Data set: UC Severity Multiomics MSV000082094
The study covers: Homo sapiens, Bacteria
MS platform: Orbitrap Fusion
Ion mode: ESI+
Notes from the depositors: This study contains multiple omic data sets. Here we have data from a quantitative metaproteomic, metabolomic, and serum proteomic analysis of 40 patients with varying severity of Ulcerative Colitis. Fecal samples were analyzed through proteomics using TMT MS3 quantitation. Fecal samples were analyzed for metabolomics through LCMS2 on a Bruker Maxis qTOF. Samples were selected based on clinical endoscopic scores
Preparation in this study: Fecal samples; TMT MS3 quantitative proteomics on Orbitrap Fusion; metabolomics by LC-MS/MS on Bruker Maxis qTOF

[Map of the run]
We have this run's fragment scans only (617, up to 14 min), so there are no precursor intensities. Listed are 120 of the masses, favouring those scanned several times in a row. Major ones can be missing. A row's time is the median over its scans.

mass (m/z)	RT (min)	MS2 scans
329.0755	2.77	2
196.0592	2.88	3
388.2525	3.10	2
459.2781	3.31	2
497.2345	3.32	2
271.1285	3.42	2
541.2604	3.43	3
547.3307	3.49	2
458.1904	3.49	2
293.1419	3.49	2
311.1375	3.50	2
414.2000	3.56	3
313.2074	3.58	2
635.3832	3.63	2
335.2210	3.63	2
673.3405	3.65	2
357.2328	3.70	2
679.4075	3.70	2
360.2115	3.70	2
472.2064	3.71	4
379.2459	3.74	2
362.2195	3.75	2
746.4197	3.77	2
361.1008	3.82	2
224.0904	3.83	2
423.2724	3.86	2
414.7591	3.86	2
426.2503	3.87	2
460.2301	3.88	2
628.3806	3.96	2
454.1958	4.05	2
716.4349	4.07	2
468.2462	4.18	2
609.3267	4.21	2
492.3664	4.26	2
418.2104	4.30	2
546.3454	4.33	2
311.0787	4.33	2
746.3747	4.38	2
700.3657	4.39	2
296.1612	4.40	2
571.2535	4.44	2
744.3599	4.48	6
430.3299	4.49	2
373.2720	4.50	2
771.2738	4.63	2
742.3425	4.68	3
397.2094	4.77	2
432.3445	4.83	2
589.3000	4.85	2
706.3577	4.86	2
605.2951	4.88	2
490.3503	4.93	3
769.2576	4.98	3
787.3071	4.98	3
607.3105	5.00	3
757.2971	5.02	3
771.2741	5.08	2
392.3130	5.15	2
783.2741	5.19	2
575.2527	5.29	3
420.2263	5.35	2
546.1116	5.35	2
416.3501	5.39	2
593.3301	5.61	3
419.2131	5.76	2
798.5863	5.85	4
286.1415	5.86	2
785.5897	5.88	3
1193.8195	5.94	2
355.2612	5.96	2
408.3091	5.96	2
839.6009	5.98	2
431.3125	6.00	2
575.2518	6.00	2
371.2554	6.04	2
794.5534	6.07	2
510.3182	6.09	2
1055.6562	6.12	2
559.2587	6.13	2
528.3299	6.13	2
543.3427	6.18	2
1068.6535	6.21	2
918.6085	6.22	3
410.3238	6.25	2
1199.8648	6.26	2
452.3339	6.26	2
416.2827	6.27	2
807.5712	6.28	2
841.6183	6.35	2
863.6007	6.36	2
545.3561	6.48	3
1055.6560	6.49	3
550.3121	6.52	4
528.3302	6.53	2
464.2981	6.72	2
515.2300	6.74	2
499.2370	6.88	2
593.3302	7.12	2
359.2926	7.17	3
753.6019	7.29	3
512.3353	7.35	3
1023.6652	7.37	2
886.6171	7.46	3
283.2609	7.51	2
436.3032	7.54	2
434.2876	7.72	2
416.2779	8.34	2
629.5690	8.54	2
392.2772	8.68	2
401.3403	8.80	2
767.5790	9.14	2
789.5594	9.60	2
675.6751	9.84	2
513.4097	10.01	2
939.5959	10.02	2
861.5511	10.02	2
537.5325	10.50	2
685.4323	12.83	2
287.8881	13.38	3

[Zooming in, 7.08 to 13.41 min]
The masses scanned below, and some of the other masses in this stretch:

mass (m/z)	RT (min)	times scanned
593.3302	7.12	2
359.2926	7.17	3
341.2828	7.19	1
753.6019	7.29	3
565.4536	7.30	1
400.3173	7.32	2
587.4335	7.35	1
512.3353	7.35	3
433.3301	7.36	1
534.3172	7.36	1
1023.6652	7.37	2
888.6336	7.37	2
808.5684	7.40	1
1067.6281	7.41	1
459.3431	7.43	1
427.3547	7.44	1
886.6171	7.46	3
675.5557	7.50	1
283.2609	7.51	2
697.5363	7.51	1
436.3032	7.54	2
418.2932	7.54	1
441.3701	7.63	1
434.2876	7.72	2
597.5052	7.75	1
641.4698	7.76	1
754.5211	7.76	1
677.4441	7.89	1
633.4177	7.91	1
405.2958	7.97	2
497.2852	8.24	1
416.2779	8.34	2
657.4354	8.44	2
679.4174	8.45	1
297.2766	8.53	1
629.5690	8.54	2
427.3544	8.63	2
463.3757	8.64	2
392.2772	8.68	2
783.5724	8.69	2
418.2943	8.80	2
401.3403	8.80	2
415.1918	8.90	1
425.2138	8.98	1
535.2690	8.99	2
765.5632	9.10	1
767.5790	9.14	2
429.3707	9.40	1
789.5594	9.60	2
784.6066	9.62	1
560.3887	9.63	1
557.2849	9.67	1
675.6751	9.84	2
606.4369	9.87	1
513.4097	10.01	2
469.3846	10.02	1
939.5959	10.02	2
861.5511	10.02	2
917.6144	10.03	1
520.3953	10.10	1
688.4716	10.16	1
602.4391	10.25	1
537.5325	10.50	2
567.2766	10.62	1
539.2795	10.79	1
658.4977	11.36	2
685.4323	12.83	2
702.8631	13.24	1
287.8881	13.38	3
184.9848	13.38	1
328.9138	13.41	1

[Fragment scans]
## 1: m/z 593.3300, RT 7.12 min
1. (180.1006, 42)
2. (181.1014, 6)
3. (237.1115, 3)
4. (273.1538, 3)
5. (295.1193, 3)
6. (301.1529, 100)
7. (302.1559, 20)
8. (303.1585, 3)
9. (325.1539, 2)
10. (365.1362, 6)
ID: Ion C33H45N4O6+, likely [M+H]+ of C33H44N4O6; structure open. Confidence 0.96.
Possible structures for C33H44N4O6 [M+H]+ (probability): Urobilinogen, CCC1=C(C)C(Cc2[nH]c(Cc3[nH]c(CC4NC(=O)C(C)=C4CC)c(C)c3CCC(=O)O)c(CCC(=O)O)c2C)NC1=O (45%); none of these (55%)
Fragment ions: 180.1006: C10H14NO2+; 301.1529: C17H21N2O3+; 365.1362: C22H21O5+

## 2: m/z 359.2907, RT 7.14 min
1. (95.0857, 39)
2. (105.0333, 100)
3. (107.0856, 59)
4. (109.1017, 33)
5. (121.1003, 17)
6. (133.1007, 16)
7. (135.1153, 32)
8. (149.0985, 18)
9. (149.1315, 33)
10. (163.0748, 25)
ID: Best ion formula, uncertain: C24H39O2+. Confidence 0.84.
Fragment ions: 95.0857: C7H11+; 105.0333: C7H5O+; 107.0856: C8H11+; 109.1017: C8H13+; 121.1003: C9H13+; 133.1007: C10H13+; 135.1153: C10H15+; 149.1315: C11H17+; 163.0748: C10H11O2+ (loss of C14H28)

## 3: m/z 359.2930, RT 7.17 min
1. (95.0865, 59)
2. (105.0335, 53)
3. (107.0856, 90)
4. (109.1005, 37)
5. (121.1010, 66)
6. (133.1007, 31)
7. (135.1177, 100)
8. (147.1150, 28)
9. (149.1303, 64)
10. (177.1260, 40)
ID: [M+H-H2O]+ of C24H40O3; best candidate, uncertain: Lithocholic acid, CC(CCC(=O)O)C1CCC2C3CCC4CC(O)CCC4(C)C3CCC12C. Confidence 0.58. Likely class: Steroids and steroid derivatives.
Possible structures for C24H40O3 [M+H-H2O]+ (probability): Lithocholic acid, CC(CCC(=O)O)C1CCC2C3CCC4CC(O)CCC4(C)C3CCC12C (58%); CC(CCC(=O)O)C1CCC2C3CCC4CCCC(O)C4(C)C3CCC12C (4%); 7alpha-Hydroxy-5beta-cholan-24-oic Acid, CC(CCC(=O)O)C1CCC2C3C(O)CC4CCCCC4(C)C3CCC12C (3%); none of these (35%)
Fragment ions: 105.0335: C7H5O+; 107.0856: C8H11+; 109.1005: C8H13+; 121.1010: C9H13+; 133.1007: C10H13+; 147.1150: C11H15+; 177.1260: C12H17O+ (loss of C12H22O)

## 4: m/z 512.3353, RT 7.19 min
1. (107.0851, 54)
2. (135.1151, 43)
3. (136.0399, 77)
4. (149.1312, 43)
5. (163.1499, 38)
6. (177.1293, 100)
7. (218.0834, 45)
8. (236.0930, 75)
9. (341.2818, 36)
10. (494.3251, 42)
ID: Ion C31H46NO5+, likely [M+H]+ of C31H45NO5; structure open. Confidence 0.94. Likely class: Steroids and steroid derivatives.
Possible structures for C31H45NO5 [M+H]+ (probability): CC(CCC(=O)Nc1ccc(O)c(C(=O)O)c1)C1CCC2C3CCC4CC(O)CCC4(C)C3CCC12C (in silico) (20%); CC(CCC(=O)Nc1ccc(O)c(C(=O)O)c1)C1CCC2C3C(O)CC4CCCCC4(C)C3CCC12C (5%); none of these (75%)
Fragment ions: 107.0851: C8H11+; 135.1151: C10H15+; 136.0399: C7H6NO2+; 149.1312: C11H17+; 341.2818: C24H37O+ (loss of C7H9NO4); 494.3251: C31H44NO4+ (loss of H2O)

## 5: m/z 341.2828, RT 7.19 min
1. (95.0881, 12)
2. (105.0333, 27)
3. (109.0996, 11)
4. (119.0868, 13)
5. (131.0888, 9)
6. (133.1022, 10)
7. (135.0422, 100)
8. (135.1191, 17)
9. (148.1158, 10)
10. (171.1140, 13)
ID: Best ion formula, uncertain: C24H37O+. This ion alone may not settle the call. Much of the strong signal is not assigned to this ion.

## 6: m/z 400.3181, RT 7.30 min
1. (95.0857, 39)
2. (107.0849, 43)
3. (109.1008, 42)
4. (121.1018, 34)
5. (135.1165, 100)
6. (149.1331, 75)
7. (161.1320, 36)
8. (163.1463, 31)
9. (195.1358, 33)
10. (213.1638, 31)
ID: Fragments with one fitting formula: 161.1320 C12H17+, 135.1165 C10H15+, 121.1018 C9H13+, 109.1008 C8H13+, 107.0849 C8H11+, 95.0857 C7H11+.

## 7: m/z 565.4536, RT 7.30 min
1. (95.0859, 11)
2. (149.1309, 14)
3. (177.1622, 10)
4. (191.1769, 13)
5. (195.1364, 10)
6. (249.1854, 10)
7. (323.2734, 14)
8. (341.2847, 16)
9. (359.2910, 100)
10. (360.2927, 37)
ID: Fragments with one fitting formula: 95.0859 C7H11+.

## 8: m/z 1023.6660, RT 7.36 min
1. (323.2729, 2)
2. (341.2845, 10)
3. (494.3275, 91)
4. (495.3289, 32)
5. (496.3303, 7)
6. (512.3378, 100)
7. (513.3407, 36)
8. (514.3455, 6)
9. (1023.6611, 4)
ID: Appears at about the same time as scan 4, and the two masses fit one molecule, C31H45NO5, as [M+H]+ there and [2M+H]+ here. That would make the ion C62H91N2O10+.
Fragment ions: 341.2845: C24H37O+; 1023.6611: C62H91N2O10+ precursor

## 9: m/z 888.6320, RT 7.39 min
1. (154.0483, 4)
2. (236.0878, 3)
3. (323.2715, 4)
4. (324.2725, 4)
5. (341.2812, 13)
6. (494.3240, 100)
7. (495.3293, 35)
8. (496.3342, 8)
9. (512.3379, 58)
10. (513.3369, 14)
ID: Best ion formula, uncertain: C50H86N3O10+. This ion alone may not settle the call. Confidence 0.67.
Fragment ions: 341.2812: C24H37O+

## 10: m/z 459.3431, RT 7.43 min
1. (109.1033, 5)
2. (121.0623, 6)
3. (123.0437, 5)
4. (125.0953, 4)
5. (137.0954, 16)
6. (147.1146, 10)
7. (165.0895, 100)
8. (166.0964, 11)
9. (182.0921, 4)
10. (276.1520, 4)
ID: Best ion formula, uncertain: C29H47O4+. Confidence 0.65.
Fragment ions: 123.0437: C7H7O2+; 137.0954: C9H13O+; 165.0895: C10H13O2+

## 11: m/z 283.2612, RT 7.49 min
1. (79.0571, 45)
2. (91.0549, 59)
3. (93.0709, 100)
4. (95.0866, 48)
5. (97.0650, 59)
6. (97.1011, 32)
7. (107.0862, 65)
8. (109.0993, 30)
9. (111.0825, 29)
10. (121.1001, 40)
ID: Ion formula C18H35O2+; adduct and structure open. This scan alone may not settle the call.

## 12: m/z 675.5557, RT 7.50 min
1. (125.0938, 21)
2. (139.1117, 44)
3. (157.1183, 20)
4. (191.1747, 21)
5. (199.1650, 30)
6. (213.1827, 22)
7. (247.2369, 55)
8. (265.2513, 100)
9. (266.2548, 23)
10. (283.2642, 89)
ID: Fragments with one fitting formula: 139.1117 C9H15O+.

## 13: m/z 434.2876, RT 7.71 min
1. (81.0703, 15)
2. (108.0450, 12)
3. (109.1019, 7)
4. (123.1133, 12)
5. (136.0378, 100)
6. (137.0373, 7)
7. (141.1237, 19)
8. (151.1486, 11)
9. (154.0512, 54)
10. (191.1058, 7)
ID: Best ion formula, uncertain: C25H40NO5+. Confidence 0.85.
Possible structures for C25H39NO5 [M+H]+ (probability): 3-Nitrobenzyl 3-oxooctadecanoate, CCCCCCCCCCCCCCCC(=O)CC(=O)OCc1cccc([N+](=O)[O-])c1 (15%); none of these (85%)
Fragment ions: 81.0703: C6H9+; 108.0450: C6H6NO+; 109.1019: C8H13+; 136.0378: C7H6NO2+; 151.1486: C11H19+; 191.1058: C12H15O2+

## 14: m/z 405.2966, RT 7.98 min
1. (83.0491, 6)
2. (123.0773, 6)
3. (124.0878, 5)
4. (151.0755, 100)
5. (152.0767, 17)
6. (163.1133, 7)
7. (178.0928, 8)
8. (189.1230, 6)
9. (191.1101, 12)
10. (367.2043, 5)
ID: Tentatively 11'-Carboxy-gamma-chromanol, Cc1c(O)cc2c(c1C)OC(C)(CCCC(C)CCCC(C)CCC(=O)O)CC2 or a related isomer (C25H40O4, [M+H]+). This scan alone may not settle the call. Confidence 0.65.
Fragment ions: 83.0491: C5H7O+; 151.0755: C9H11O2+

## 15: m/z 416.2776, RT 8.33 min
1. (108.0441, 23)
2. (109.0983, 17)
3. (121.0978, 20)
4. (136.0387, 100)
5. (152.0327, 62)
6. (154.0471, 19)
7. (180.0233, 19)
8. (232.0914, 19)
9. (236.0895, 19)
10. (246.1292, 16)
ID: Best ion formula, uncertain: C25H38NO4+. Confidence 0.55.
Fragment ions: 152.0327: C7H6NO3+; 236.0895: C12H14NO4+ (loss of C13H24)

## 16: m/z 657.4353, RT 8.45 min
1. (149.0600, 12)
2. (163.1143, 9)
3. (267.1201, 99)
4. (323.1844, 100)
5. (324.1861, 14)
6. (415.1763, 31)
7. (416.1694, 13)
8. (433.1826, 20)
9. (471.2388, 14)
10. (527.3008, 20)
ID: [M+H]+ of C39H60O8; best candidate, uncertain: CC(C)(C)c1cc(CCC(=O)OCC(CO)(CO)COC(=O)CCc2cc(C(C)(C)C)c(O)c(C(C)(C)C)c2)cc(C(C)(C)C)c1O. Confidence 0.61. Likely class: Benzene and substituted derivatives.
Possible structures for C39H60O8 [M+H]+ (probability): CC(C)(C)c1cc(CCC(=O)OCC(CO)(CO)COC(=O)CCc2cc(C(C)(C)C)c(O)c(C(C)(C)C)c2)cc(C(C)(C)C)c1O (61%); CC(C)(C)c1cc(CCC(=O)OCC(C)(COC(=O)CCc2cc(C(C)(C)C)c(O)c(C(C)(C)C)c2)C(O)O)cc(C(C)(C)C)c1O (7%); none of these (32%)
Fragment ions: 149.0600: C9H9O2+; 267.1201: C14H19O5+; 323.1844: C18H27O5+; 415.1763: C23H27O7+; 433.1826: C23H29O8+; 471.2388: C27H35O7+ (loss of C12H26O); 527.3008: C31H43O7+ (loss of C8H18O)

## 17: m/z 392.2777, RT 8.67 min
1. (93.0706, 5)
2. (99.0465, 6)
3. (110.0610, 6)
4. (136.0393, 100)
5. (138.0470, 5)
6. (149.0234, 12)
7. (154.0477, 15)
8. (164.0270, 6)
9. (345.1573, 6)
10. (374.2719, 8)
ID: Ion C23H38NO4+, likely [M+H]+ of C23H37NO4; structure open. Confidence 0.80.
Fragment ions: 93.0706: C7H9+; 136.0393: C7H6NO2+; 149.0234: C8H5O3+

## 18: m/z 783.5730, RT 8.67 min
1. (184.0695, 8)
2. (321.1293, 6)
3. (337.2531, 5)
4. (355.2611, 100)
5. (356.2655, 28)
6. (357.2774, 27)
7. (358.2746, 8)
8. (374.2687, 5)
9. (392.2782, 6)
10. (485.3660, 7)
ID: Tentatively CC(CCC(=O)O)C1CCC2C3C(O)CC4CC(OC(=O)CCC(C)C5CCC6C7C(O)CC8CC(O)CCC8(C)C7CC(O)C56C)CCC4(C)C3CCC12C or a related isomer (C48H78O8, [M+H]+). This scan alone may not settle the call. Confidence 0.51.
Possible structures for C48H78O8 [M+H]+ (probability): CC(CCC(=O)O)C1CCC2C3C(O)CC4CC(OC(=O)CCC(C)C5CCC6C7C(O)CC8CC(O)CCC8(C)C7CC(O)C56C)CCC4(C)C3CCC12C (31%); CC(CCC(=O)OC1CCC2(C)C(C1)CC(O)C1C2CC(O)C2(C)C(C(C)CCC(=O)O)CCC12)C1CCC2C3CCC4CC(O)CCC4(C)C3CC(O)C12C (8%); CC(CCC(=O)OC1CCC2(C)C(C1)CC(O)C1C2CC(O)C2(C)C(C(C)CCC(=O)O)CCC12)C1CCC2C3C(O)CC4CC(O)CCC4(C)C3CCC12C (5%); none of these (56%)
Fragment ions: 321.1293: C17H21O6+; 337.2531: C24H33O+; 355.2611: C24H35O2+; 357.2774: C24H37O2+

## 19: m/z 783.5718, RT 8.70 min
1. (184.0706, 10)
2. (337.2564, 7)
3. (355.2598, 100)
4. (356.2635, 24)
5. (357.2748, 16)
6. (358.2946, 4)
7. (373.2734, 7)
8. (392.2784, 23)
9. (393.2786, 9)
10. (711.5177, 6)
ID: Ion C48H79O8+, likely [M+H]+ of C48H78O8; structure open. Confidence 0.74. Likely class: Steroids and steroid derivatives.
Possible structures for C48H78O8 [M+H]+ (probability): CC(CCC(=O)OC1CCC2(C)C(C1)CC(O)C1C2CC(O)C2(C)C(C(C)CCC(=O)O)CCC12)C1CCC2C3CCC4CC(O)CCC4(C)C3CC(O)C12C (39%); CC(CCC(=O)OC1CCC2(C)C(C1)CC(O)C1C2CC(O)C2(C)C(C(C)CCC(=O)O)CCC12)C1CCC2C3C(O)CC4CC(O)CCC4(C)C3CCC12C (6%); CC(CCC(=O)O)C1CCC2C3C(O)CC4CC(OC(=O)CCC(C)C5CCC6C7C(O)CC8CC(O)CCC8(C)C7CC(O)C56C)CCC4(C)C3CCC12C (5%); none of these (50%)
Fragment ions: 337.2564: C17H37O6+; 355.2598: C24H35O2+; 357.2748: C24H37O2+; 373.2734: C24H37O3+; 393.2786: C27H37O2+; 711.5177: C44H71O7+ (loss of C4H8O)

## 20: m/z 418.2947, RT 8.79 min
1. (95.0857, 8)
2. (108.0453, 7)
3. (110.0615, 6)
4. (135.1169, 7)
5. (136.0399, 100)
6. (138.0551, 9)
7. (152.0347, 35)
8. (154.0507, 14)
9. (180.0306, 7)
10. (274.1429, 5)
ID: Best ion formula, uncertain: C25H40NO4+. This scan alone may not settle the call.

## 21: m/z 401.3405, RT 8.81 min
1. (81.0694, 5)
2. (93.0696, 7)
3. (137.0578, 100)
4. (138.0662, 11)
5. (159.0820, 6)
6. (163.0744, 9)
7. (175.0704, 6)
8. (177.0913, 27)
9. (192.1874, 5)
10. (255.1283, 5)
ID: Ion formula C27H45O2+; adduct and structure open. This scan alone may not settle the call. Much of the strong signal is not assigned to this ion.

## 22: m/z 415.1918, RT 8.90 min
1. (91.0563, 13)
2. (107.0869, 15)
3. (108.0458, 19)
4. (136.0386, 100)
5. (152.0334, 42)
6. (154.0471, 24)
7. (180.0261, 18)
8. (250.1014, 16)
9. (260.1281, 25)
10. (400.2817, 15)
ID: Unknown.

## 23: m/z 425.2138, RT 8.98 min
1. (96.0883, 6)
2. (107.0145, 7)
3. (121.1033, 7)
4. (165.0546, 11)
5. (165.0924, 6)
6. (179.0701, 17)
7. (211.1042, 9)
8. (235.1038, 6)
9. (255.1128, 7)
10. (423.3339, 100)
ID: Best ion formula, uncertain: C20H34NaO8+. This spectrum alone may not be enough to confirm it. Much of the strong signal is not assigned to this ion.

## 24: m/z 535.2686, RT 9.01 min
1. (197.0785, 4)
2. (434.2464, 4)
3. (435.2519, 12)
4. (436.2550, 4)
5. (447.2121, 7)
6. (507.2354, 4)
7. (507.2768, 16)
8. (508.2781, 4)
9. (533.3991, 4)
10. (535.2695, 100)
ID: Precursor loses CO to 507.2768, C2H4 to 507.2354.

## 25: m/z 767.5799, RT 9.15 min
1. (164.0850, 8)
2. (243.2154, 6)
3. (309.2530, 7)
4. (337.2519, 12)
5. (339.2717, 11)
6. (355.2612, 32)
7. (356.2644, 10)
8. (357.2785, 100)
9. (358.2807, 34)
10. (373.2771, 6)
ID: Ion C48H79O7+, likely [M+H]+ of C48H78O7; structure open. Confidence 0.88. Likely class: Steroids and steroid derivatives.
Possible structures for C48H78O7 [M+H]+ (probability): CC(CCC(=O)OC1CCC2(C)C(C1)CC(O)C1C2CCC2(C)C(C(C)CCC(=O)O)CCC12)C1CCC2C3C(O)CC4CC(O)CCC4(C)C3CCC12C (15%); CC(CCC(=O)OC1CCC2(C)C(C1)CC(O)C1C2CCC2(C)C(C(C)CCC(=O)O)CCC12)C1CCC2C3CC(O)C4CC(O)CCC4(C)C3CCC12C (4%); none of these (81%)
Fragment ions: 337.2519: C24H33O+; 355.2612: C24H35O2+; 357.2785: C24H37O2+

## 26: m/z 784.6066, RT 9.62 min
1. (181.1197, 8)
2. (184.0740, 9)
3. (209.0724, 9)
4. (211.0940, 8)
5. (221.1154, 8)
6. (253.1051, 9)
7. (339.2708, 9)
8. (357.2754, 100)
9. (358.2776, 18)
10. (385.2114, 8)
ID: Best ion formula, uncertain: C48H82NO7+. Confidence 0.55.
Fragment ions: 211.0940: C11H15O4+; 221.1154: C13H17O3+; 253.1051: C13H17O5+; 357.2754: C24H37O2+; 385.2114: C27H29O2+

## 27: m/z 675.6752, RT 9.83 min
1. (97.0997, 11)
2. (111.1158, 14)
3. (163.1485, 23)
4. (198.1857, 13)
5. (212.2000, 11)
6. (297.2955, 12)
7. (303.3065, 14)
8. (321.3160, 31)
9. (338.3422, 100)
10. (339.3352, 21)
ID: Ion formula C44H87N2O2+; adduct and structure open. This scan alone may not settle the call. Confidence 0.91.
Fragment ions: 97.0997: C7H13+; 111.1158: C8H15+; 163.1485: C12H19+; 198.1857: C12H24NO+; 212.2000: C13H26NO+; 321.3160: C22H41O+; 338.3422: C22H44NO+; 339.3352: C21H43N2O+

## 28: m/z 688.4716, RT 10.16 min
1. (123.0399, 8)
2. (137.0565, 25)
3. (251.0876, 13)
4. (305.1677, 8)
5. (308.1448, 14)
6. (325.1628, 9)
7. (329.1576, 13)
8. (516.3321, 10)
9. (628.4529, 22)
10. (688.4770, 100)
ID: Precursor loses C2H4O2 to 628.4529.

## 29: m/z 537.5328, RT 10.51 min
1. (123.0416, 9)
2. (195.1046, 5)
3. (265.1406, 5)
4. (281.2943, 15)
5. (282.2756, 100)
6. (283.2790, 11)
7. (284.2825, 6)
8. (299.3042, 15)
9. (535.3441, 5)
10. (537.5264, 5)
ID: Best ion formula, uncertain: C34H69N2O2+. Confidence 0.53.
Possible structures for C34H68N2O2 [M+H]+ (probability): N-[2-(hexadecanoylamino)ethyl]hexadecanamide, CCCCCCCCCCCCCCCC(=O)NCCNC(=O)CCCCCCCCCCCCCCC (39%); none of these (61%)
Fragment ions: 281.2943: C18H37N2+; 282.2756: C18H36NO+; 299.3042: C18H39N2O+; 537.5264: C34H69N2O2+ precursor

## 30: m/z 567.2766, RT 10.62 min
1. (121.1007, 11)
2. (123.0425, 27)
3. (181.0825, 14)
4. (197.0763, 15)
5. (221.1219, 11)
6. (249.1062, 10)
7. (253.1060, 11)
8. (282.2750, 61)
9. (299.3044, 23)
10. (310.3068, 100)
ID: Fragments with one fitting formula: 121.1007 C9H13+.

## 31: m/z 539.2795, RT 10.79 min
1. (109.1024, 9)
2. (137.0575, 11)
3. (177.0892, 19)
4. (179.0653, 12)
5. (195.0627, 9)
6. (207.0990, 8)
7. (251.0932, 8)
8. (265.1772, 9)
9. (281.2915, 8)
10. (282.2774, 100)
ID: No confident match or formula.

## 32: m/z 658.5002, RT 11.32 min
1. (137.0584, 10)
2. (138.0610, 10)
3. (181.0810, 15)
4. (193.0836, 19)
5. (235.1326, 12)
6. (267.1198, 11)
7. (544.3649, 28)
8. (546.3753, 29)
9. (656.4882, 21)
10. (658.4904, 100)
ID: Not annotated.

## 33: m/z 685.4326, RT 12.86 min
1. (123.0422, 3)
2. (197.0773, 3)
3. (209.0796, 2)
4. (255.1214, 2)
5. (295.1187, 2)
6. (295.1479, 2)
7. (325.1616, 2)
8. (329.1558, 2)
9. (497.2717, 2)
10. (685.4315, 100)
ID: Best ion formula, uncertain: C42H63NaO4P+. This ion alone may not settle the call.

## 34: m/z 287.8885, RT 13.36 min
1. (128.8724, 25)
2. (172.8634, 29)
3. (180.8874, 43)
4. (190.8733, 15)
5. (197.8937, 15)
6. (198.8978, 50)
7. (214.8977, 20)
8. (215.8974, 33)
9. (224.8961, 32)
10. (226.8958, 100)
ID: Likely inorganic or metal-containing ion. This scan alone may not settle the call. Confidence 0.78.

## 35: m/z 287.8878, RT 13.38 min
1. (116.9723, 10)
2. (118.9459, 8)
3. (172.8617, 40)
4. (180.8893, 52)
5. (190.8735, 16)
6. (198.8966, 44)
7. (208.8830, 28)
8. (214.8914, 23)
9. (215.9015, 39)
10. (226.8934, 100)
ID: Likely inorganic or metal-containing ion. Confidence 0.80.

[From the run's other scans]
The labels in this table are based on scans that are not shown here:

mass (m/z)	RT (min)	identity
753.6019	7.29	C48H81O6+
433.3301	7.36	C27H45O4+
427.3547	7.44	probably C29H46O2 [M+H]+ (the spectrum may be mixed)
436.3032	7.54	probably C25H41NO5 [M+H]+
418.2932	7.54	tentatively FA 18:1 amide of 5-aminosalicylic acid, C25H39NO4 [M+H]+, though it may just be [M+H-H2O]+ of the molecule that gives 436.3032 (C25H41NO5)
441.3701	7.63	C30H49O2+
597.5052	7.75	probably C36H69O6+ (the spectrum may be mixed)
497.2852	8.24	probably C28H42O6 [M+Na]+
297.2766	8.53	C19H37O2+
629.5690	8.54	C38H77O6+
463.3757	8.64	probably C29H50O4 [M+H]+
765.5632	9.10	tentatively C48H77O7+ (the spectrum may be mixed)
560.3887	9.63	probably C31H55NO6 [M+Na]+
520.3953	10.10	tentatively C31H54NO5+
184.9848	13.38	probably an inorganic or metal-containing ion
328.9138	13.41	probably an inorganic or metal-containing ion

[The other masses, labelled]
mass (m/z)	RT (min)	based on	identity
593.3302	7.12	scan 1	probably C33H44N4O6 [M+H]+
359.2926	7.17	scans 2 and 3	tentatively Lithocholic acid, C24H40O3 [M+H-H2O]+
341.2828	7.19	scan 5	tentatively C24H37O+ (the spectrum may be mixed)
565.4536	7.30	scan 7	unassigned
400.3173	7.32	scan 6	unassigned
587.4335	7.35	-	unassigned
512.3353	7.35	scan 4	probably C31H45NO5 [M+H]+
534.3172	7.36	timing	probably [M+Na]+ of the molecule that gives 512.3353 (C31H45NO5)
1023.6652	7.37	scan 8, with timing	probably [2M+H]+ of the molecule that gives 512.3353 (C31H45NO5)
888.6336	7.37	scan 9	tentatively C50H86N3O10+
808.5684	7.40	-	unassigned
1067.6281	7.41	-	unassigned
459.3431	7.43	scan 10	tentatively C29H47O4+
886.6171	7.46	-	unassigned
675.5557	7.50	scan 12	unassigned
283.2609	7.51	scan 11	probably C18H35O2+
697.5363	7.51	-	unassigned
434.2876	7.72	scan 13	tentatively C25H40NO5+
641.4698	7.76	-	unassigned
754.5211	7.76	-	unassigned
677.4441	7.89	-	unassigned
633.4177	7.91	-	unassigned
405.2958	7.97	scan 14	tentatively 11'-Carboxy-gamma-chromanol or an isomer, C25H40O4 [M+H]+
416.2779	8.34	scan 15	tentatively C25H38NO4+
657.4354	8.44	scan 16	tentatively CC(C)(C)c1cc(CCC(=O)OCC(CO)(CO)COC(=O)CCc2cc(C(C)(C)C)c(O)c(C(C)(C)C)c2)cc(C(C)(C)C)c1O, C39H60O8 [M+H]+, usually a lab contaminant
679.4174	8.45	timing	probably [M+Na]+ of the molecule that gives 657.4354 (C39H60O8), usually a lab contaminant
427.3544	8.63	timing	probably [M+H-2H2O]+ of the molecule that gives 463.3757 (C29H50O4)
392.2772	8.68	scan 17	probably C23H37NO4 [M+H]+
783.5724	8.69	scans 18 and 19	tentatively CC(CCC(=O)O)C1CCC2C3C(O)CC4CC(OC(=O)CCC(C)C5CCC6C7C(O)CC8CC(O)CCC8(C)C7CC(O)C56C)CCC4(C)C3CCC12C or an isomer, C48H78O8 [M+H]+
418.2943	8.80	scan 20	tentatively C25H40NO4+
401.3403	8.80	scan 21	probably C27H45O2+ (the spectrum may be mixed)
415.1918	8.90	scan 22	unassigned
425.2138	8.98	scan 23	tentatively C20H34NaO8+ (the spectrum may be mixed)
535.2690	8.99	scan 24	unassigned
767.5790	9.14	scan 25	probably C48H78O7 [M+H]+
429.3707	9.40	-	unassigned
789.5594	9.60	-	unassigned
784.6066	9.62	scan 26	tentatively C48H82NO7+
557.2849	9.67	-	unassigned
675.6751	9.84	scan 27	probably C44H87N2O2+
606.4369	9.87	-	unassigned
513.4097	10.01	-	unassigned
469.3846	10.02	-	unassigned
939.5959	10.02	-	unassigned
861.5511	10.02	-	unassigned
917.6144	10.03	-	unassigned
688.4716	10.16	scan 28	unassigned
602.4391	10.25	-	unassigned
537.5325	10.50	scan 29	tentatively C34H69N2O2+
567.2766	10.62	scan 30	unassigned
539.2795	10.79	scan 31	unassigned
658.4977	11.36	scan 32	unassigned
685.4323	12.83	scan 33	tentatively C42H63NaO4P+
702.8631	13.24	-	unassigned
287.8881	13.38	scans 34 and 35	probably an inorganic or metal-containing ion

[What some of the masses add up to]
- At 7.35 min, 3 masses probably come from one molecule, C31H45NO5: 512.3353 [M+H]+, 534.3172 [M+Na]+ and 1023.6652 [2M+H]+.
- At 8.44 min, 2 masses probably come from one molecule, tentatively CC(C)(C)c1cc(CCC(=O)OCC(CO)(CO)COC(=O)CCc2cc(C(C)(C)C)c(O)c(C(C)(C)C)c2)cc(C(C)(C)C)c1O (C39H60O8), usually a lab contaminant: 657.4354 [M+H]+ and 679.4174 [M+Na]+.
- At 8.64 min, 2 masses probably come from one molecule, C29H50O4: 463.3757 [M+H]+ and 427.3544 [M+H-2H2O]+.